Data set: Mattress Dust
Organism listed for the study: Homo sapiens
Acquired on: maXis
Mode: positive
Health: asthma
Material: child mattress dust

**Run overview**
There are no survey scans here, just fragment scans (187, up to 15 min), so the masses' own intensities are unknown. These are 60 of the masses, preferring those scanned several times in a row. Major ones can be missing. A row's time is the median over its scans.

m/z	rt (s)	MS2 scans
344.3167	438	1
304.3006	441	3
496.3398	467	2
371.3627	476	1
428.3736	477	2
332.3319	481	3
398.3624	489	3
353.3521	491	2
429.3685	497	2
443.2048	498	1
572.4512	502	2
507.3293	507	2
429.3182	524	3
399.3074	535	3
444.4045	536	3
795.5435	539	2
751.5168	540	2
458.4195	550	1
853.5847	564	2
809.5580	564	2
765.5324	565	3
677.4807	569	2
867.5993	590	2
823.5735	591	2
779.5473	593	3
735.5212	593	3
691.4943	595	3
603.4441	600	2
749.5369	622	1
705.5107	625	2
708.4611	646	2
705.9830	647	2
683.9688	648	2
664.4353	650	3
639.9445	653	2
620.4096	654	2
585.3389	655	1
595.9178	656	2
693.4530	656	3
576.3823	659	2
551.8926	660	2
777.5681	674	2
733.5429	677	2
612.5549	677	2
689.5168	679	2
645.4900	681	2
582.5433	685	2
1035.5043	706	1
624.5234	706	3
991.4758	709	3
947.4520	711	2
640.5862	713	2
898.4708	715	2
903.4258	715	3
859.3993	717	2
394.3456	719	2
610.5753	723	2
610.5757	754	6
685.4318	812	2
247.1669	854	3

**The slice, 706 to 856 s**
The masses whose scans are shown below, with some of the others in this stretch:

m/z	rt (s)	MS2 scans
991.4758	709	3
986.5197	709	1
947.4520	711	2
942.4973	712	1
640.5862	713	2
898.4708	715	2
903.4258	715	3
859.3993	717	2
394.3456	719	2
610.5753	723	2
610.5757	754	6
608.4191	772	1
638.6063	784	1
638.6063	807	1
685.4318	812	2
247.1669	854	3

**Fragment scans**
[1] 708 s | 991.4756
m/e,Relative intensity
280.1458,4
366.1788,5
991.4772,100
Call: Likely formula C52H68N6O12 ([M+Na]+, ion C52H68N6NaO12+). This ion alone may not settle the call. Confidence 0.73.
Peaks: 280.1458 C17H18N3O+; 991.4772 C52H68N6NaO12+ precursor

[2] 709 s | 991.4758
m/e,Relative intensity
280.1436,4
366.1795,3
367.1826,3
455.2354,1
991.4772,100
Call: Likely formula C52H68N6O12 ([M+Na]+, ion C52H68N6NaO12+). This ion alone may not settle the call. Confidence 0.73.

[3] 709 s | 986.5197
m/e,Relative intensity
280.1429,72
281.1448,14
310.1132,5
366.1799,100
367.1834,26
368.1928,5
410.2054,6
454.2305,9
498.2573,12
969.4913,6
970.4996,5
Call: Appears at about the same time as scan 1, and the two masses fit one molecule, C52H68N6O12, as [M+Na]+ there and [M+NH4]+ here. Tentatively CC(C)(C)c1cc(CCC(=O)OCCOCCOCCOCCOCCOCCOCCOC(=O)CCc2cc(-n3nc4ccccc4n3)c(O)c(C(C)(C)C)c2)cc(-n2nc3ccccc3n2)c1O or a related isomer (C52H68N6O12, [M+NH4]+). Confidence 0.51.
Chance of each structure for C52H68N6O12 [M+NH4]+: CC(C)(C)c1cc(CCC(=O)OCCOCCOCCOCCOCCOCCOCCOC(=O)CCc2cc(-n3nc4ccccc4n3)c(O)c(C(C)(C)C)c2)cc(-n2nc3ccccc3n2)c1O 0.36; CC(C)(C)c1cc(CCC(=O)OCCOCCOCCOCCOCCOCCOCCOC(=O)CCc2cc(-n3n4c5ccccc5n34)c(O)c(C(C)(C)C)c2)cc(-n2n3c4ccccc4n23)c1O 0.12; something else 0.52
Peaks: 969.4913 C52H69N6O12+ (loss of NH3); 970.4996 C51H68N7O12+ (loss of CH4)

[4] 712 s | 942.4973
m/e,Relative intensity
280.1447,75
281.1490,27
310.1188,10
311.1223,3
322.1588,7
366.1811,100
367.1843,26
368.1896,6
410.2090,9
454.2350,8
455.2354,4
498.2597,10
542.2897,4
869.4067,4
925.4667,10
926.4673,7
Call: Tentative composition C50H68N7O11+. Confidence 0.67.
Chance of each structure for C50H64N6O11 [M+NH4]+: CC(C)(C)c1cc(CCC(=O)OCCOCCOCCOCCOCCOCCOC(=O)CCc2cc(-n3n4c5ccccc5n34)c(O)c(C(C)(C)C)c2)cc(-n2n3c4ccccc4n23)c1O 0.10; CC(C)(C)c1cc(CCC(=O)OCCOCCOCCOCCOCCOCCOC(=O)CCc2cc(-n3nc4ccccc4n3)c(O)c(C(C)(C)C)c2)cc(-n2nc3ccccc3n2)c1O 0.08; something else 0.82
Peaks: 280.1447 C17H18N3O+; 925.4667 C50H65N6O11+ (loss of NH3); 926.4673 C49H64N7O11+ (loss of CH4)

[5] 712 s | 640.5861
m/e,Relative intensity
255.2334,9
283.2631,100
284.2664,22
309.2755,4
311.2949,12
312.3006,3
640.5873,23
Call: Tentative composition C39H78NO5+.
Peaks: 255.2334 C16H31O2+; 283.2631 C18H35O2+; 309.2755 C20H37O2+; 311.2949 C20H39O2+; 640.5873 C39H78NO5+ precursor

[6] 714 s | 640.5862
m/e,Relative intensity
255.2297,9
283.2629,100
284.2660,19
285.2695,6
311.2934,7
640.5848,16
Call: Tentative composition C39H78NO5+.
Peaks: 255.2297 C16H31O2+; 283.2629 C18H35O2+; 311.2934 C20H39O2+; 640.5848 C39H78NO5+ precursor

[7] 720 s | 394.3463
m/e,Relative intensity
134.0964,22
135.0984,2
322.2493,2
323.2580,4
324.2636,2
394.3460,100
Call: Likely DODPA, CC(C)(C)CC(C)(C)c1ccc(Nc2ccc(C(C)(C)CC(C)(C)C)cc2)cc1 (C28H43N, [M+H]+). Confidence 0.71. Class: Benzene and substituted derivatives.
Chance of each structure for C28H43N [M+H]+: DODPA, CC(C)(C)CC(C)(C)c1ccc(Nc2ccc(C(C)(C)CC(C)(C)C)cc2)cc1 0.71; CCCCCC(C)(C)c1ccc(Nc2ccc(C(C)(C)CCCCC)cc2)cc1 0.12; CCC(C)(C)C(C)(C)c1ccc(Nc2ccc(C(C)(C)C(C)(C)CC)cc2)cc1 0.04; something else 0.13
Peaks: 134.0964 C9H12N+; 322.2493 C23H32N+ (loss of C5H12); 394.3460 C28H44N+ precursor

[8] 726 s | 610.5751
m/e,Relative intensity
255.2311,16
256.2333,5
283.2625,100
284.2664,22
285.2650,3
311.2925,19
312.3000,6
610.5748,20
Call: Tentative composition C38H76NO4+. Confidence 0.82.
Chance of each structure for C38H76NO4 [M]+: bis(2-hexadecanoyloxyethyl)-dimethylazanium, CCCCCCCCCCCCCCCC(=O)OCC[N+](C)(C)CCOC(=O)CCCCCCCCCCCCCCC 0.36; something else 0.64
Peaks: 255.2311 C16H31O2+; 283.2625 C18H35O2+; 311.2925 C20H39O2+; 610.5748 C38H76NO4+ precursor

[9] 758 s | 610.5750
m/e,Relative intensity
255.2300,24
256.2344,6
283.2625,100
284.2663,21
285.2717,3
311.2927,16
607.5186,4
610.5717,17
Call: Tentative composition C38H76NO4+. Confidence 0.82.
Chance of each structure for C38H76NO4 [M]+: bis(2-hexadecanoyloxyethyl)-dimethylazanium, CCCCCCCCCCCCCCCC(=O)OCC[N+](C)(C)CCOC(=O)CCCCCCCCCCCCCCC 0.36; something else 0.64
Peaks: 255.2300 C16H31O2+; 283.2625 C18H35O2+; 311.2927 C20H39O2+; 610.5717 C38H76NO4+ precursor

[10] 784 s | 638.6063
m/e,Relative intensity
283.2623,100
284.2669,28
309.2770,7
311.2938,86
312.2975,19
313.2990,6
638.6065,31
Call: Tentative composition C40H80NO4+. Confidence 0.85.
Peaks: 283.2623 C18H35O2+; 309.2770 C20H37O2+; 311.2938 C20H39O2+; 638.6065 C40H80NO4+ precursor

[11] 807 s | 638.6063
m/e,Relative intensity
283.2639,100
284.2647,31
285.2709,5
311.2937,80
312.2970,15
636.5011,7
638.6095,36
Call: Tentative composition C40H80NO4+. Confidence 0.85.
Peaks: 283.2639 C18H35O2+; 311.2937 C20H39O2+; 638.6095 C40H80NO4+ precursor

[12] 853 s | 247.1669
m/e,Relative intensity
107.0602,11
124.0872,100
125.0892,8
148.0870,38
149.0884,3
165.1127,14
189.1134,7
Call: Tentative composition C12H19N6+. Confidence 0.74.
Peaks: 107.0602 C6H7N2+ (loss of C6H12N4); 124.0872 C6H10N3+ (loss of C6H9N3); 148.0870 C8H10N3+ (loss of C4H9N3); 165.1127 C8H13N4+ (loss of C4H6N2); 189.1134 C10H13N4+ (loss of C2H6N2)

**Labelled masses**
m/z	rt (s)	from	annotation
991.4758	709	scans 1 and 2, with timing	probably [M+Na]+ of the molecule that gives 986.5197 (C52H68N6O12), usually a lab contaminant
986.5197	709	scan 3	tentatively CC(C)(C)c1cc(CCC(=O)OCCOCCOCCOCCOCCOCCOCCOC(=O)CCc2cc(-n3nc4ccccc4n3)c(O)c(C(C)(C)C)c2)cc(-n2nc3ccccc3n2)c1O or an isomer, C52H68N6O12 [M+NH4]+, usually a lab contaminant
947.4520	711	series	probably a PEG-type polymer or detergent, one of a series 44.026 Da apart in neutral mass
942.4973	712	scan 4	tentatively C50H68N7O11+
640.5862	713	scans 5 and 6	tentatively C39H78NO5+
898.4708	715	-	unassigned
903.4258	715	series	probably a PEG-type polymer or detergent, one of a series 44.026 Da apart in neutral mass
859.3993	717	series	probably a PEG-type polymer or detergent, one of a series 44.026 Da apart in neutral mass
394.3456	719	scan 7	likely DODPA, C28H43N [M+H]+, usually a lab contaminant
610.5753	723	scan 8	tentatively C38H76NO4+
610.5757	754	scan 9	tentatively C38H76NO4+
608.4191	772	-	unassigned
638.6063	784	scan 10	tentatively C40H80NO4+
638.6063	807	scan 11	tentatively C40H80NO4+
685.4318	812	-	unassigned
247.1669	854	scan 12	tentatively C12H19N6+

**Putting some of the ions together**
- At 709 s, 2 masses probably come from one molecule, tentatively CC(C)(C)c1cc(CCC(=O)OCCOCCOCCOCCOCCOCCOCCOC(=O)CCc2cc(-n3nc4ccccc4n3)c(O)c(C(C)(C)C)c2)cc(-n2nc3ccccc3n2)c1O or an isomer (C52H68N6O12), usually a lab contaminant: 986.5197 [M+NH4]+ and 991.4758 [M+Na]+.